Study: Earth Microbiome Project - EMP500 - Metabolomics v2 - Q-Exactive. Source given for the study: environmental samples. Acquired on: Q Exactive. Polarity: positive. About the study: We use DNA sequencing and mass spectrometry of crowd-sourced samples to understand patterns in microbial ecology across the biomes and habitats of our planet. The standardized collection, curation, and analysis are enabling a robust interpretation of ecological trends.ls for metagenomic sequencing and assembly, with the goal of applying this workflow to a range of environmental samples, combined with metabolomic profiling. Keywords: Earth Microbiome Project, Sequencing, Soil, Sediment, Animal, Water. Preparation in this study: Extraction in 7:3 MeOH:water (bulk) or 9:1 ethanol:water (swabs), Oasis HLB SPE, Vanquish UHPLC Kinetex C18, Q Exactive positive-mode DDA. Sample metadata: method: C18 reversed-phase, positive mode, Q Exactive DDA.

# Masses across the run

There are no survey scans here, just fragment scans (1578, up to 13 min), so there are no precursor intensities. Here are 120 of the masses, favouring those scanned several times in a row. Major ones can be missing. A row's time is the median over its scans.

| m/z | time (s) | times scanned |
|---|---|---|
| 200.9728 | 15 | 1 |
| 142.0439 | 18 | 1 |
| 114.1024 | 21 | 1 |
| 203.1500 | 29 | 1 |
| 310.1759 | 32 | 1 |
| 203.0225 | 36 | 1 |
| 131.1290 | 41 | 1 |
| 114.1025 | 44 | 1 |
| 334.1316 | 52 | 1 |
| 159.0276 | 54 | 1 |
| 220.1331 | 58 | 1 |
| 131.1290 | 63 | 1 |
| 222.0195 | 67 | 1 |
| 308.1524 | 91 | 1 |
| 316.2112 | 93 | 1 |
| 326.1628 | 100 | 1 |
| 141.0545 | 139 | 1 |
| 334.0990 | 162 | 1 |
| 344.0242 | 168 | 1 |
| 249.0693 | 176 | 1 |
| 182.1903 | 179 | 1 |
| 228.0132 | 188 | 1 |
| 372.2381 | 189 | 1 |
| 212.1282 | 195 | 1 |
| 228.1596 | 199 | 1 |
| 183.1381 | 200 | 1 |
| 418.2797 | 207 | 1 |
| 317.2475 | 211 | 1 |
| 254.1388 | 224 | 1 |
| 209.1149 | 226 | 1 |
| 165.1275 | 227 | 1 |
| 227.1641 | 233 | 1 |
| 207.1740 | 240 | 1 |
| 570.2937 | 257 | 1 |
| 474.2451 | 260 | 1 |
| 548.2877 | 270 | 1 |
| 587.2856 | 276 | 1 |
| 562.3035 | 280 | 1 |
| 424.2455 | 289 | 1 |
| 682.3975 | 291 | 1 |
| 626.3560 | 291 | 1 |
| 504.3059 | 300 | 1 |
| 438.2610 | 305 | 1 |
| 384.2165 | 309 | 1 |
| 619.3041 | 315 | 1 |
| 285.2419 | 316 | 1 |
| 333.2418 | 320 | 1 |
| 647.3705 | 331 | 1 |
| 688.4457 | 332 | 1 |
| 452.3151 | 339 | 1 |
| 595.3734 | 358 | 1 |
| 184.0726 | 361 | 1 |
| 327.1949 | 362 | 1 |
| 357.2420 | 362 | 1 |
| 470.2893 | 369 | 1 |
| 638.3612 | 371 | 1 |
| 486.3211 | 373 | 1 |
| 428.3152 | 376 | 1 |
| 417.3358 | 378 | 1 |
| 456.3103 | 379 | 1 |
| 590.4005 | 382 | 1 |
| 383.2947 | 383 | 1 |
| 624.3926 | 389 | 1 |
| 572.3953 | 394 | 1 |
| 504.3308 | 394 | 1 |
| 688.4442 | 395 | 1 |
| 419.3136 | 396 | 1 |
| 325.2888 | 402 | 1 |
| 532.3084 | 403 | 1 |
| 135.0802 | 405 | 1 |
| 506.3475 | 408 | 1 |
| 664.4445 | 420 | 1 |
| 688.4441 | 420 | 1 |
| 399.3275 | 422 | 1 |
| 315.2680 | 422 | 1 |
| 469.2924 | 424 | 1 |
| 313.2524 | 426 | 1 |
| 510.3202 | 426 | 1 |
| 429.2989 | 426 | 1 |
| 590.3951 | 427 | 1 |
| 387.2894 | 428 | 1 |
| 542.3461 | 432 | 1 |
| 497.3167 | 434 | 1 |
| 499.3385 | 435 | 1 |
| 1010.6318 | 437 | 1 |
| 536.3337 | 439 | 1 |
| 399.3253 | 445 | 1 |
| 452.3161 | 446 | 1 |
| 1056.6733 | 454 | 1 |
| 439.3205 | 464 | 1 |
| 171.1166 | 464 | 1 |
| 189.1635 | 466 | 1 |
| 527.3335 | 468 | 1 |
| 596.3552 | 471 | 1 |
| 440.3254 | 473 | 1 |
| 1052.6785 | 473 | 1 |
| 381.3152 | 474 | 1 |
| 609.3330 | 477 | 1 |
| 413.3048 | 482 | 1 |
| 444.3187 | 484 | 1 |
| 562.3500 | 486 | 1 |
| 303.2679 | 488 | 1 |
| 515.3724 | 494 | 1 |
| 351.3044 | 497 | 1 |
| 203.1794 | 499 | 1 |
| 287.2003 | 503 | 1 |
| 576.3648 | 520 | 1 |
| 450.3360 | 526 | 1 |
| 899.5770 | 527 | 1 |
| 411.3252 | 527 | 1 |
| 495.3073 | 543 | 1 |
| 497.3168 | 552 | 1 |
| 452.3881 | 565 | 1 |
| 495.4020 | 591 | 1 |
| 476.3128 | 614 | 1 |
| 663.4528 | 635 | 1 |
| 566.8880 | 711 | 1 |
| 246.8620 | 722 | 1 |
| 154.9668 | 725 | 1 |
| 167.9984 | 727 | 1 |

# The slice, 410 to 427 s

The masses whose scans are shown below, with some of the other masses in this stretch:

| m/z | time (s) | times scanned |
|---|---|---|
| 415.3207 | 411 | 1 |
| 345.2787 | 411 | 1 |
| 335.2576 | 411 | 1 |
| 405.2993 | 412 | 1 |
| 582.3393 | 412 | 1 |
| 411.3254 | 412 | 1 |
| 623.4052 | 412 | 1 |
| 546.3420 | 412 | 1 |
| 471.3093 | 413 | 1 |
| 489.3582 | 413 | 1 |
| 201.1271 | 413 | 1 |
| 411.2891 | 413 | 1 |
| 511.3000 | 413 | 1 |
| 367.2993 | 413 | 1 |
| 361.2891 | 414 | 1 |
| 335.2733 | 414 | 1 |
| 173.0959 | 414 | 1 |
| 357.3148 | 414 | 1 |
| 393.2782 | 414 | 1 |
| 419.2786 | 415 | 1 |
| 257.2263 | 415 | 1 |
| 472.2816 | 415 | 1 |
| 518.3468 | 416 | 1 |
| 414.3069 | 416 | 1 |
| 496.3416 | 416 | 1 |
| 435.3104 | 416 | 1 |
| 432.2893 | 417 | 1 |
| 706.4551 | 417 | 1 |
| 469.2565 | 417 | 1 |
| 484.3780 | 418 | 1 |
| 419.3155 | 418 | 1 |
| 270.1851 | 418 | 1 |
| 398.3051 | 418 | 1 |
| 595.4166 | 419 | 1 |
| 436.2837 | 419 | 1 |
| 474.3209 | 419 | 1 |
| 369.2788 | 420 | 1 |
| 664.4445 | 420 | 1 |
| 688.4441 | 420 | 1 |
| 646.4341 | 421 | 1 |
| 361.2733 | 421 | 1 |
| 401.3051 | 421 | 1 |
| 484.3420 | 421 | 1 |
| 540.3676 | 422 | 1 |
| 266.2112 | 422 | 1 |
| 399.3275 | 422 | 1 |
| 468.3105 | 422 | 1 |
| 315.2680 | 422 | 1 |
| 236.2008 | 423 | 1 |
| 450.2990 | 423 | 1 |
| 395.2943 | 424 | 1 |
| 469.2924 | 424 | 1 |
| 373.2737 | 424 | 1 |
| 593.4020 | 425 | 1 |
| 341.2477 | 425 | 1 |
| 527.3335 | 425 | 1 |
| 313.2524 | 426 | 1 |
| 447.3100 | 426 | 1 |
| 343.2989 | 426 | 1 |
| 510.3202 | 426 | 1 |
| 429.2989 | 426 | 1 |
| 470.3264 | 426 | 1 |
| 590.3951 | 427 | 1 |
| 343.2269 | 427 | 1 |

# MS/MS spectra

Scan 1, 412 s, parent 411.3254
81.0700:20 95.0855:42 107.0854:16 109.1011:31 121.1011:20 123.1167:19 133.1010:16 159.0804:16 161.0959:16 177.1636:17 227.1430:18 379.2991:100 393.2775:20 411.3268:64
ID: Ion formula C28H43O2+; adduct and structure open. Estimated probability 0.99.
Assigned peaks:
411.3268 precursor
379.2991 C27H39O+ (CH4O lost)
227.1430 C16H19O+ (C12H24O lost)
177.1636 C13H21+
161.0959 C11H13O+
159.0804 C11H11O+
109.1011 C8H13+
107.0854 C8H11+
95.0855 C7H11+
81.0700 C6H9+

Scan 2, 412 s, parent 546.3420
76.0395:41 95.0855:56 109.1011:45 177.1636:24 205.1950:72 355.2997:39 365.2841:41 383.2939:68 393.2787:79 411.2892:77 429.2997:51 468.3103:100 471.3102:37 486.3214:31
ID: C31H48NO7+; most likely C31H47NO7 as [M+H]+. No structure assigned. Estimated probability 0.96.
Assigned peaks:
486.3214 C29H44NO5+ (C2H4O2 lost)
471.3102 C29H43O5+ (C2H5NO2 lost)
468.3103 C29H42NO4+ (C2H6O3 lost)
429.2997 C27H41O4+ (C4H7NO3 lost)
411.2892 C27H39O3+ (C4H9NO4 lost)
393.2787 C27H37O2+ (C4H11NO5 lost)
383.2939 C26H39O2+ (C5H9NO5 lost)
365.2841 C26H37O+ (C5H11NO6 lost)
355.2997 C25H39O+ (C6H9NO6 lost)
205.1950 C15H25+
177.1636 C13H21+
109.1011 C8H13+
95.0855 C7H11+
76.0395 C2H6NO2+

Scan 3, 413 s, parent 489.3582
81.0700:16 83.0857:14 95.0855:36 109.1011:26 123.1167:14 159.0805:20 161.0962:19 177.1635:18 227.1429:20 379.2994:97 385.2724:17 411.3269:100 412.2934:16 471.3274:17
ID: Ion formula C30H49O5+; adduct and structure open. Estimated probability 1.00.
Assigned peaks:
411.3269 C28H43O2+ (C2H6O3 lost)
385.2724 C25H37O3+ (C5H12O2 lost)
379.2994 C27H39O+
227.1429 C16H19O+
177.1635 C13H21+
161.0962 C11H13O+
159.0805 C11H11O+
109.1011 C8H13+
95.0855 C7H11+
83.0857 C6H11+
81.0700 C6H9+

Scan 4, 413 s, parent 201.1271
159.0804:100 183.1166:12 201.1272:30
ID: Ion formula C14H17O+; adduct and structure open. Estimated probability 0.99.
Assigned peaks:
201.1272 precursor
183.1166 C14H15+ (H2O lost)
159.0804 C11H11O+ (C3H6 lost)

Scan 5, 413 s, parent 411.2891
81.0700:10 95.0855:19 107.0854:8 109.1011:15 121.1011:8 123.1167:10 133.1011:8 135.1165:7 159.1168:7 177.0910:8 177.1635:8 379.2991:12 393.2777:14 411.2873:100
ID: Ion formula C27H39O3+; adduct and structure open. Estimated probability 1.00.
Assigned peaks:
411.2873 precursor
393.2777 C27H37O2+ (H2O lost)
177.1635 C13H21+
177.0910 C11H13O2+
159.1168 C12H15+
109.1011 C8H13+
107.0854 C8H11+
95.0855 C7H11+
81.0700 C6H9+

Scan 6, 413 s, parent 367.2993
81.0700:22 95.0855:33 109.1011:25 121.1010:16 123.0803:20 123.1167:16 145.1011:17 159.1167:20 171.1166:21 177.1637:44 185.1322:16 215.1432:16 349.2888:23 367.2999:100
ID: Ion formula C26H39O+; adduct and structure open. Estimated probability 0.92.
Assigned peaks:
367.2999 precursor
349.2888 C26H37+ (H2O lost)
215.1432 C15H19O+ (C11H20 lost)
185.1322 C14H17+ (C12H22O lost)
177.1637 C13H21+ (C13H18O lost)
171.1166 C13H15+ (C13H24O lost)
159.1167 C12H15+
145.1011 C11H13+
123.0803 C8H11O+
109.1011 C8H13+
95.0855 C7H11+
81.0700 C6H9+

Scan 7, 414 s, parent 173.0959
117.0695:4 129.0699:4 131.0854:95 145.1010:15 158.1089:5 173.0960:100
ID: Ion formula C12H13O+; adduct and structure open. Estimated probability 1.00.
Assigned peaks:
173.0960 precursor
145.1010 C11H13+ (CO lost)
131.0854 C10H11+ (C2H2O lost)
129.0699 C10H9+ (C2H4O lost)
117.0695 C9H9+ (C3H4O lost)

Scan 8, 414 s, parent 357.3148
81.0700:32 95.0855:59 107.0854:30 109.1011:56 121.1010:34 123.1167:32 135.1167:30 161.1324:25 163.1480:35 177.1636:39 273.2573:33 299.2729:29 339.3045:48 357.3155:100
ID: Ion formula C25H41O+; adduct and structure open. Estimated probability 0.99.
Assigned peaks:
357.3155 precursor
339.3045 C25H39+ (H2O lost)
299.2729 C22H35+ (C3H6O lost)
273.2573 C20H33+ (C5H8O lost)
177.1636 C13H21+ (C12H20O lost)
163.1480 C12H19+ (C13H22O lost)
161.1324 C12H17+ (C13H24O lost)
109.1011 C8H13+
107.0854 C8H11+
95.0855 C7H11+
81.0700 C6H9+

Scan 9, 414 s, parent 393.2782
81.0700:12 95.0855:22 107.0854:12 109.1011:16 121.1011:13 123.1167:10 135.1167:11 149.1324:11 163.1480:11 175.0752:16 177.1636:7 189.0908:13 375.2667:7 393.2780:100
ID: Ion formula C27H37O2+; adduct and structure open. Estimated probability 0.93.
Assigned peaks:
393.2780 precursor
375.2667 C27H35O+ (H2O lost)
189.0908 C12H13O2+
177.1636 C13H21+
175.0752 C11H11O2+
163.1480 C12H19+
149.1324 C11H17+
109.1011 C8H13+
107.0854 C8H11+
95.0855 C7H11+
81.0700 C6H9+

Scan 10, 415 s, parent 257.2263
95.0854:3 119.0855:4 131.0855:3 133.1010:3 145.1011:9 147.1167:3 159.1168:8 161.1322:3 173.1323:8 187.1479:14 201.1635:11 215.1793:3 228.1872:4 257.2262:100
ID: Ion formula C19H29+; adduct and structure open. Estimated probability 1.00.
Assigned peaks:
257.2262 precursor
228.1872 C17H24+•
215.1793 C16H23+ (C3H6 lost)
201.1635 C15H21+ (C4H8 lost)
187.1479 C14H19+ (C5H10 lost)
173.1323 C13H17+ (C6H12 lost)
161.1322 C12H17+ (C7H12 lost)
159.1168 C12H15+ (C7H14 lost)
147.1167 C11H15+ (C8H14 lost)
145.1011 C11H13+ (C8H16 lost)
131.0855 C10H11+ (C9H18 lost)
119.0855 C9H11+ (C10H18 lost)
95.0854 C7H11+ (C12H18 lost)

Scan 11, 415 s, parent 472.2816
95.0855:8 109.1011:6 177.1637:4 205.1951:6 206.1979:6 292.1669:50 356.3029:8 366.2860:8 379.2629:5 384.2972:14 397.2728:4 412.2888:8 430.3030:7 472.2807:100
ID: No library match. No formula scored well. Low-mass fragments fit 109.1011 C8H13+, 95.0855 C7H11+.

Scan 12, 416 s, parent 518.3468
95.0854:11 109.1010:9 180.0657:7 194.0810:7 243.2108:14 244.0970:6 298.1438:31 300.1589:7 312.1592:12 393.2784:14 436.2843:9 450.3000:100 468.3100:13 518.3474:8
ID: C30H48NO6+; most likely C30H47NO6 as [M+H]+. No structure assigned. Estimated probability 0.93.
Assigned peaks:
518.3474 precursor
468.3100 C29H42NO4+
450.3000 C29H40NO3+
436.2843 C28H38NO3+
393.2784 C27H37O2+
300.1589 C18H22NO3+
244.0970 C14H14NO3+
243.2108 C18H27+
194.0810 C10H12NO3+
180.0657 C9H10NO3+
109.1010 C8H13+
95.0854 C7H11+

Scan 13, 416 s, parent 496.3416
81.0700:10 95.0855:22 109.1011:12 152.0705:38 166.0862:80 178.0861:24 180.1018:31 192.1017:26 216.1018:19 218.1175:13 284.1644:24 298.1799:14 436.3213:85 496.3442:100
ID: Ion formula C31H46NO4+; adduct and structure open. Estimated probability 0.99.
Assigned peaks:
496.3442 precursor
436.3213 C29H42NO2+ (C2H4O2 lost)
298.1799 C19H24NO2+ (C12H22O2 lost)
284.1644 C18H22NO2+
218.1175 C13H16NO2+
216.1018 C13H14NO2+
192.1017 C11H14NO2+
180.1018 C10H14NO2+
178.0861 C10H12NO2+
166.0862 C9H12NO2+
152.0705 C8H10NO2+
109.1011 C8H13+
95.0855 C7H11+
81.0700 C6H9+

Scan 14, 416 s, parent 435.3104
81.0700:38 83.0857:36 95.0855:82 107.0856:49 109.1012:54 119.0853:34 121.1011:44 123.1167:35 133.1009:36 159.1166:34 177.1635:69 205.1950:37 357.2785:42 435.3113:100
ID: Tentative composition C26H43O5+. Estimated probability 0.83.
Assigned peaks:
435.3113 precursor
357.2785 C24H37O2+ (C2H6O3 lost)
205.1950 C15H25+
177.1635 C13H21+
159.1166 C12H15+
119.0853 C9H11+
109.1012 C8H13+
107.0856 C8H11+
95.0855 C7H11+
83.0857 C6H11+
81.0700 C6H9+

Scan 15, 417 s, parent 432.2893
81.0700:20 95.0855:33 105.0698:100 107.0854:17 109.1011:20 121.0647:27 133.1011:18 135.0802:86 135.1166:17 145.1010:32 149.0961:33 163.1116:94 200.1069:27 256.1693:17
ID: Tentative composition C29H38NO2+. Estimated probability 0.84.
Assigned peaks:
256.1693 C17H22NO+ (C12H16O lost)
200.1069 C13H14NO+
163.1116 C11H15O+
149.0961 C10H13O+
145.1010 C11H13+
135.0802 C9H11O+
121.0647 C8H9O+
109.1011 C8H13+
107.0854 C8H11+
105.0698 C8H9+
95.0855 C7H11+
81.0700 C6H9+

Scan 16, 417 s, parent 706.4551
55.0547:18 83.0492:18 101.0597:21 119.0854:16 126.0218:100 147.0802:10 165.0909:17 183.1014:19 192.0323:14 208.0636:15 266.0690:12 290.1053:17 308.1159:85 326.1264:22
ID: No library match. Ranked ion formulas (unconfirmed): C36H68NO10S+, score 0.70. Assuming C36H68NO10S+: fragments: 326.1264 C12H24NO7S+, 308.1159 C12H22NO6S+, 290.1053 C12H20NO5S+, 266.0690 C9H16NO6S+, 208.0636 C7H14NO4S+, 192.0323 C6H10NO4S+, 183.1014 C10H15O3+, 165.0909 C10H13O2+, 147.0802 C10H11O+, 119.0854 C9H11+, 101.0597 C5H9O2+, 83.0492 C5H7O+, 55.0547 C4H7+.

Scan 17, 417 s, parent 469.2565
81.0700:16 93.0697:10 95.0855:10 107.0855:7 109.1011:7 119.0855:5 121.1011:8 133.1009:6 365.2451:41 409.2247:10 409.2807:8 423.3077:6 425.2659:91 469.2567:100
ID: C26H38NaO6+; most likely C26H38O6 as [M+Na]+. No structure assigned. Estimated probability 0.98.
Assigned peaks:
469.2567 precursor
425.2659 C25H38NaO4+ (CO2 lost)
365.2451 C23H34NaO2+ (C3H4O4 lost)
119.0855 C9H11+
109.1011 C8H13+
107.0855 C8H11+
95.0855 C7H11+
93.0697 C7H9+
81.0700 C6H9+

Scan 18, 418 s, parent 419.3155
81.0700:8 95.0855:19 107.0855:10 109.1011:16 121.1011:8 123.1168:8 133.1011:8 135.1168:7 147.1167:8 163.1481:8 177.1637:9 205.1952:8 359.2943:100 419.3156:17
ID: Ion formula C26H43O4+; adduct and structure open. Estimated probability 1.00.
Assigned peaks:
419.3156 precursor
359.2943 C24H39O2+ (C2H4O2 lost)
205.1952 C15H25+
177.1637 C13H21+
163.1481 C12H19+
147.1167 C11H15+
109.1011 C8H13+
107.0855 C8H11+
95.0855 C7H11+
81.0700 C6H9+

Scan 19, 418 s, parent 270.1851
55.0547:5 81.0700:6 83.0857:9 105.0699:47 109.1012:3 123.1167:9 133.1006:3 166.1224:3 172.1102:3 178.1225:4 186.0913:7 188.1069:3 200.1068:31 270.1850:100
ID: C18H24NO+; most likely C18H23NO as [M+H]+. No structure assigned. Estimated probability 0.84.
Assigned peaks:
270.1850 precursor
200.1068 C13H14NO+ (C5H10 lost)
188.1069 C12H14NO+ (C6H10 lost)
186.0913 C12H12NO+ (C6H12 lost)
178.1225 C11H16NO+ (C7H8 lost)
166.1224 C10H16NO+ (C8H8 lost)
109.1012 C8H13+ (C10H11NO lost)
105.0699 C8H9+ (C10H15NO lost)
83.0857 C6H11+ (C12H13NO lost)
81.0700 C6H9+ (C12H15NO lost)
55.0547 C4H7+
Ranked candidates for C18H23NO [M+H]+:
CC(NCCc1ccccc1)=C1C(=O)CC2C1C2(C)C (19%)
something else (81%)

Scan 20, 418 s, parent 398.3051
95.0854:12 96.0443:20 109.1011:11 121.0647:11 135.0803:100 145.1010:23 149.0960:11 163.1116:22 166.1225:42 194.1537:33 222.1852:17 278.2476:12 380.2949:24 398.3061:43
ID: Ion formula C26H40NO2+; adduct and structure open. Estimated probability 0.99.
Assigned peaks:
398.3061 precursor
380.2949 C26H38NO+ (H2O lost)
278.2476 C18H32NO+ (C8H8O lost)
222.1852 C14H24NO+ (C12H16O lost)
194.1537 C12H20NO+
166.1225 C10H16NO+
163.1116 C11H15O+
149.0960 C10H13O+
145.1010 C11H13+
135.0803 C9H11O+
121.0647 C8H9O+
109.1011 C8H13+
96.0443 C5H6NO+
95.0854 C7H11+

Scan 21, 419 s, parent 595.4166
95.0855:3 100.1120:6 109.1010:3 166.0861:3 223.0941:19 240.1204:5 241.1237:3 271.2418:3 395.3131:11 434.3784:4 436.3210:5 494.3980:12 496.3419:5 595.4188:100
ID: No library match. No formula scored well. Low-mass fragments fit 109.1010 C8H13+, 100.1120 C6H14N+, 95.0855 C7H11+.

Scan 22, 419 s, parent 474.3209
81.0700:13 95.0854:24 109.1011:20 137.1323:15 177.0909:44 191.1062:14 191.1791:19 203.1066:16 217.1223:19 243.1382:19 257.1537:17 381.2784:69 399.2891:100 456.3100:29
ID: Ion formula C28H44NO5+; adduct and structure open. Estimated probability 0.99.
Assigned peaks:
456.3100 C28H42NO4+ (H2O lost)
399.2891 C26H39O3+ (C2H5NO2 lost)
381.2784 C26H37O2+ (C2H7NO3 lost)
257.1537 C17H21O2+
243.1382 C16H19O2+
217.1223 C14H17O2+
203.1066 C13H15O2+
191.1791 C14H23+
191.1062 C12H15O2+
177.0909 C11H13O2+
137.1323 C10H17+
109.1011 C8H13+
95.0854 C7H11+
81.0700 C6H9+

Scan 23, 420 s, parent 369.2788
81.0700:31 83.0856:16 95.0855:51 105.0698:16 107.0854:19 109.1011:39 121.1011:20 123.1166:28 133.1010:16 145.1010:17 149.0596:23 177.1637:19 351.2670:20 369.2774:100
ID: Ion formula C25H37O2+; adduct and structure open. Estimated probability 1.00.
Assigned peaks:
369.2774 precursor
351.2670 C25H35O+ (H2O lost)
177.1637 C13H21+ (C12H16O2 lost)
149.0596 C9H9O2+
145.1010 C11H13+
109.1011 C8H13+
107.0854 C8H11+
105.0698 C8H9+
95.0855 C7H11+
83.0856 C6H11+
81.0700 C6H9+

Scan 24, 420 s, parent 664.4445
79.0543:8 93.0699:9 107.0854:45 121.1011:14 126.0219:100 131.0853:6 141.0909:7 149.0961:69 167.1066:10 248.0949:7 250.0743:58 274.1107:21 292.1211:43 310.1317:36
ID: Tentative composition C36H64NaO9+. What was isolated is the M+1 isotope of that ion. Estimated probability 0.60.

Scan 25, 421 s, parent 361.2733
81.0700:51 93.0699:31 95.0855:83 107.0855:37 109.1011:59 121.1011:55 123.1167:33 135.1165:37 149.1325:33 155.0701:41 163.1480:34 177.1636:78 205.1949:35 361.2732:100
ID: Level 3: related to the [M+H-H2O]+ ion of Lithocholic acid, CC(CCC(=O)O)C1CCC2C3CCC4CC(O)CCC4(C)C3CCC12C, with +O -CH2 (+1.9793 Da). That gives C23H37O3+. The formula is firmer than the structure.
Assigned peaks:
361.2732 precursor
177.1636 C13H21+ (C10H16O3 lost)
163.1480 C12H19+ (C11H18O3 lost)
155.0701 C8H11O3+
149.1325 C11H17+
109.1011 C8H13+
107.0855 C8H11+
95.0855 C7H11+
93.0699 C7H9+
81.0700 C6H9+

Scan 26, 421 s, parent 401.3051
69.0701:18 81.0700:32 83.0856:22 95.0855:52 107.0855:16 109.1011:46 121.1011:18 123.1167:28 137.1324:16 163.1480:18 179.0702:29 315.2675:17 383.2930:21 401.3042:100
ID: Ion formula C26H41O3+; adduct and structure open. Estimated probability 1.00.
Assigned peaks:
401.3042 precursor
383.2930 C26H39O2+ (H2O lost)
315.2675 C22H35O+ (C4H6O2 lost)
179.0702 C10H11O3+
163.1480 C12H19+
137.1324 C10H17+
109.1011 C8H13+
107.0855 C8H11+
95.0855 C7H11+
83.0856 C6H11+
81.0700 C6H9+
69.0701 C5H9+

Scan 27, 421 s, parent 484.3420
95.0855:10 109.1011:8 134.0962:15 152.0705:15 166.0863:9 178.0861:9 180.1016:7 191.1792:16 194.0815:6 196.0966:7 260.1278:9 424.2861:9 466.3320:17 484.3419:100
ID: Ion formula C30H46NO4+; adduct and structure open. Estimated probability 0.98.
Assigned peaks:
484.3419 precursor
466.3320 C30H44NO3+ (H2O lost)
260.1278 C15H18NO3+
196.0966 C10H14NO3+
194.0815 C10H12NO3+
191.1792 C14H23+
180.1016 C10H14NO2+
178.0861 C10H12NO2+
166.0863 C9H12NO2+
152.0705 C8H10NO2+
134.0962 C9H12N+
109.1011 C8H13+
95.0855 C7H11+

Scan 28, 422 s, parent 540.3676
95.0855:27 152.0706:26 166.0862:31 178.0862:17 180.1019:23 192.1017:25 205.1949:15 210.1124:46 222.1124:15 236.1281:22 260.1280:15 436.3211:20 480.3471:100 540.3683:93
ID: Ion formula C33H50NO5+; adduct and structure open. Estimated probability 0.94.
Assigned peaks:
540.3683 precursor
480.3471 C31H46NO3+ (C2H4O2 lost)
436.3211 C29H42NO2+ (C4H8O3 lost)
260.1280 C15H18NO3+
236.1281 C13H18NO3+
222.1124 C12H16NO3+
210.1124 C11H16NO3+
205.1949 C15H25+
192.1017 C11H14NO2+
180.1019 C10H14NO2+
178.0862 C10H12NO2+
166.0862 C9H12NO2+
152.0706 C8H10NO2+
95.0855 C7H11+

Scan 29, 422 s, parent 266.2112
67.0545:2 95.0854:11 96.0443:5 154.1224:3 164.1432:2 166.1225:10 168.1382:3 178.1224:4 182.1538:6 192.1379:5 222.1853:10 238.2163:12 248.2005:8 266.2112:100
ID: Ion formula C16H28NO2+; adduct and structure open. Estimated probability 0.99.
Assigned peaks:
266.2112 precursor
248.2005 C16H26NO+ (H2O lost)
238.2163 C15H28NO+ (CO lost)
222.1853 C14H24NO+ (C2H4O lost)
192.1379 C12H18NO+ (C4H10O lost)
182.1538 C11H20NO+ (C5H8O lost)
178.1224 C11H16NO+ (C5H12O lost)
168.1382 C10H18NO+ (C6H10O lost)
166.1225 C10H16NO+ (C6H12O lost)
164.1432 C11H18N+ (C5H10O2 lost)
154.1224 C9H16NO+ (C7H12O lost)
96.0443 C5H6NO+ (C11H22O lost)
95.0854 C7H11+ (C9H17NO2 lost)
67.0545 C5H7+ (C11H21NO2 lost)

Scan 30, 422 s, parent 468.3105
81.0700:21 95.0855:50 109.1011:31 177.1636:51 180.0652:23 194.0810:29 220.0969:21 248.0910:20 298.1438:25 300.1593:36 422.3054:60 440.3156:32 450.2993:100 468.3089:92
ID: Ion formula C29H42NO4+; adduct and structure open. Estimated probability 0.98.
Assigned peaks:
468.3089 precursor
450.2993 C29H40NO3+ (H2O lost)
440.3156 C28H42NO3+ (CO lost)
422.3054 C28H40NO2+ (CH2O2 lost)
300.1593 C18H22NO3+ (C11H20O lost)
298.1438 C18H20NO3+ (C11H22O lost)
248.0910 C13H14NO4+
220.0969 C12H14NO3+
194.0810 C10H12NO3+
180.0652 C9H10NO3+
177.1636 C13H21+
109.1011 C8H13+
95.0855 C7H11+
81.0700 C6H9+

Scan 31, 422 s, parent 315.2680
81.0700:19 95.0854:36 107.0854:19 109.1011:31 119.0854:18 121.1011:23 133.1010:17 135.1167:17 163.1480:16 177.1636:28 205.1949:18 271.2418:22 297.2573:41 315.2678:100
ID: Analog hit: Androsterone | CC12CCC3C(CCC4CC(O)CCC43C)C1CCC2=O | [M+H-H2O]+ | delta +42.0470 | +C3H6. Ion formula C22H35O+. The link is tentative.
Assigned peaks:
315.2678 precursor
297.2573 C22H33+ (H2O lost)
205.1949 C15H25+ (C7H10O lost)
177.1636 C13H21+ (C9H14O lost)
163.1480 C12H19+ (C10H16O lost)
119.0854 C9H11+ (C13H24O lost)
109.1011 C8H13+
107.0854 C8H11+
95.0854 C7H11+
81.0700 C6H9+

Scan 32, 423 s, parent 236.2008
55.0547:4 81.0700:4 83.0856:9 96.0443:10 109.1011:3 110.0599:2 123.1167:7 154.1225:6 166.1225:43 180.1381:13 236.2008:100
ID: C15H26NO+; most likely C15H25NO as [M+H]+. No structure assigned. Estimated probability 0.91.
Assigned peaks:
236.2008 precursor
180.1381 C11H18NO+ (C4H8 lost)
166.1225 C10H16NO+ (C5H10 lost)
154.1225 C9H16NO+ (C6H10 lost)
110.0599 C6H8NO+ (C9H18 lost)
109.1011 C8H13+ (C7H13NO lost)
96.0443 C5H6NO+ (C10H20 lost)
83.0856 C6H11+ (C9H15NO lost)
81.0700 C6H9+ (C9H17NO lost)
55.0547 C4H7+ (C11H19NO lost)

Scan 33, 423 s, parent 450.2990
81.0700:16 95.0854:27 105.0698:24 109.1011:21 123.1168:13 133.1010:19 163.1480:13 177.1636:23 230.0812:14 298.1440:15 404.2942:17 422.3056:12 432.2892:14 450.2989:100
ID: Formula only (level 4): ion C29H40NO3+; adduct uncertain.
Assigned peaks:
450.2989 precursor
432.2892 C29H38NO2+ (H2O lost)
422.3056 C28H40NO2+ (CO lost)
404.2942 C28H38NO+ (CH2O2 lost)
298.1440 C18H20NO3+ (C11H20 lost)
230.0812 C13H12NO3+
177.1636 C13H21+
163.1480 C12H19+
109.1011 C8H13+
105.0698 C8H9+
95.0854 C7H11+
81.0700 C6H9+

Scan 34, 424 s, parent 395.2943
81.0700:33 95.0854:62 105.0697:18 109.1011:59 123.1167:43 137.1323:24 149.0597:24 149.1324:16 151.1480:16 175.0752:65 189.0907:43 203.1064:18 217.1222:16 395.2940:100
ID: Ion formula C27H39O2+; adduct and structure open. Estimated probability 0.99.
Assigned peaks:
395.2940 precursor
217.1222 C14H17O2+ (C13H22 lost)
203.1064 C13H15O2+ (C14H24 lost)
189.0907 C12H13O2+
175.0752 C11H11O2+
151.1480 C11H19+
149.1324 C11H17+
149.0597 C9H9O2+
137.1323 C10H17+
109.1011 C8H13+
105.0697 C8H9+
95.0854 C7H11+
81.0700 C6H9+

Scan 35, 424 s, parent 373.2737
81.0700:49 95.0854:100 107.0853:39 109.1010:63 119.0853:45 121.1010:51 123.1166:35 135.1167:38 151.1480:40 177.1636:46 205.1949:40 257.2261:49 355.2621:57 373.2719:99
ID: Ion formula C24H37O3+; adduct and structure open. Estimated probability 0.99.
Assigned peaks:
373.2719 precursor
355.2621 C24H35O2+ (H2O lost)
257.2261 C19H29+ (C5H8O3 lost)
205.1949 C15H25+ (C9H12O3 lost)
177.1636 C13H21+ (C11H16O3 lost)
151.1480 C11H19+
119.0853 C9H11+
109.1010 C8H13+
107.0853 C8H11+
95.0854 C7H11+
81.0700 C6H9+

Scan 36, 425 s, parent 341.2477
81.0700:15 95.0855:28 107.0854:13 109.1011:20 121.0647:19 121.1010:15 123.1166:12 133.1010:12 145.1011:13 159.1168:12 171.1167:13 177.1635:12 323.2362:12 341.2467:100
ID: Ion formula C23H33O2+; adduct and structure open. Estimated probability 0.99.
Assigned peaks:
341.2467 precursor
323.2362 C23H31O+ (H2O lost)
177.1635 C13H21+ (C10H12O2 lost)
171.1167 C13H15+ (C10H18O2 lost)
159.1168 C12H15+ (C11H18O2 lost)
145.1011 C11H13+ (C12H20O2 lost)
121.0647 C8H9O+
109.1011 C8H13+
107.0854 C8H11+
95.0855 C7H11+
81.0700 C6H9+

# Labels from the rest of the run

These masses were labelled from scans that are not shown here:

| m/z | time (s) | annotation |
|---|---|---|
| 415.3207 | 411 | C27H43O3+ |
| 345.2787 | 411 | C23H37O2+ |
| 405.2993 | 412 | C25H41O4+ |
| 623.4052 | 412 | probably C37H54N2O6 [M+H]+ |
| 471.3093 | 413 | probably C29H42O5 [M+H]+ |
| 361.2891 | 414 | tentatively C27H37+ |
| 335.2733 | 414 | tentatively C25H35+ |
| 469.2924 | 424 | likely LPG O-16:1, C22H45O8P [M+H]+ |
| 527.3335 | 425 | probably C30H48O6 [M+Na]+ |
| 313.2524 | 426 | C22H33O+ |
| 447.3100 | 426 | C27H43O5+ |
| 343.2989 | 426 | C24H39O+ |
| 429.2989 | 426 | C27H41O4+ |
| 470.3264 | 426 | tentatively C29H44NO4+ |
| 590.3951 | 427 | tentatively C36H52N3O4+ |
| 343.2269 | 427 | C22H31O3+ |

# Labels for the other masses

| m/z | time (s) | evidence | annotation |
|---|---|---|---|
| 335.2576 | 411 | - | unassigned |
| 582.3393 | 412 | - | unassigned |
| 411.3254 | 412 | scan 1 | C28H43O2+ |
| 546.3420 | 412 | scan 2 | probably C31H47NO7 [M+H]+ |
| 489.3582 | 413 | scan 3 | C30H49O5+ |
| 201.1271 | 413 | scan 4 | C14H17O+ |
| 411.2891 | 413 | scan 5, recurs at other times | C27H39O3+ (perhaps background, or a peak's tail) |
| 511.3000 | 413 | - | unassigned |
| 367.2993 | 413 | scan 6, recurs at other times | C26H39O+ (perhaps background, or a peak's tail) |
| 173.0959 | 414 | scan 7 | C12H13O+ |
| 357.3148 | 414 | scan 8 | C25H41O+ |
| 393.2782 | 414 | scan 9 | C27H37O2+ |
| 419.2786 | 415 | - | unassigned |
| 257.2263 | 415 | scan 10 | C19H29+ |
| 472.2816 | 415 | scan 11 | unassigned |
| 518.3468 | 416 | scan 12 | probably C30H47NO6 [M+H]+ |
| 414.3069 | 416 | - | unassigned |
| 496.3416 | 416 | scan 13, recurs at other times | C31H46NO4+ (perhaps background, or a peak's tail) |
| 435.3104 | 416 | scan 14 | tentatively C26H43O5+ |
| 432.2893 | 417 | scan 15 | tentatively C29H38NO2+ |
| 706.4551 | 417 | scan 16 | unassigned |
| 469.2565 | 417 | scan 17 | probably C26H38O6 [M+Na]+ |
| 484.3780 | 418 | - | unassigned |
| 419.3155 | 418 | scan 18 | C26H43O4+ |
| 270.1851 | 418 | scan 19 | probably C18H23NO [M+H]+ |
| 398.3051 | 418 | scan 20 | C26H40NO2+ |
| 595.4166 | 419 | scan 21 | unassigned |
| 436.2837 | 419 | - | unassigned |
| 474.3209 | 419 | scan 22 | C28H44NO5+ |
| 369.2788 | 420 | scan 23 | C25H37O2+ |
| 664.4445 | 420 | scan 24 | perhaps an isotope peak of C36H64NaO9+ |
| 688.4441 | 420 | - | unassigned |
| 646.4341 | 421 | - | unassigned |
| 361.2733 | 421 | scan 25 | C23H37O3+ |
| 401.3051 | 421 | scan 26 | C26H41O3+ |
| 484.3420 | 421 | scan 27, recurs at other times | C30H46NO4+ (perhaps background, or a peak's tail) |
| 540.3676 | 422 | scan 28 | C33H50NO5+ |
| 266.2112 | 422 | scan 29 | C16H28NO2+ |
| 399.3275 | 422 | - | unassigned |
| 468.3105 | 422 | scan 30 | C29H42NO4+ |
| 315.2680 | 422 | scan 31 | C22H35O+ |
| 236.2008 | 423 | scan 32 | probably C15H25NO [M+H]+ |
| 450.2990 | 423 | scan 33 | C29H40NO3+ |
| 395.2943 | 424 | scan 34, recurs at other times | C27H39O2+ (perhaps background, or a peak's tail) |
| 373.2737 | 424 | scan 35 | C24H37O3+ |
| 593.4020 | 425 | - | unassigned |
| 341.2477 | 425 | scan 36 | C23H33O2+ |
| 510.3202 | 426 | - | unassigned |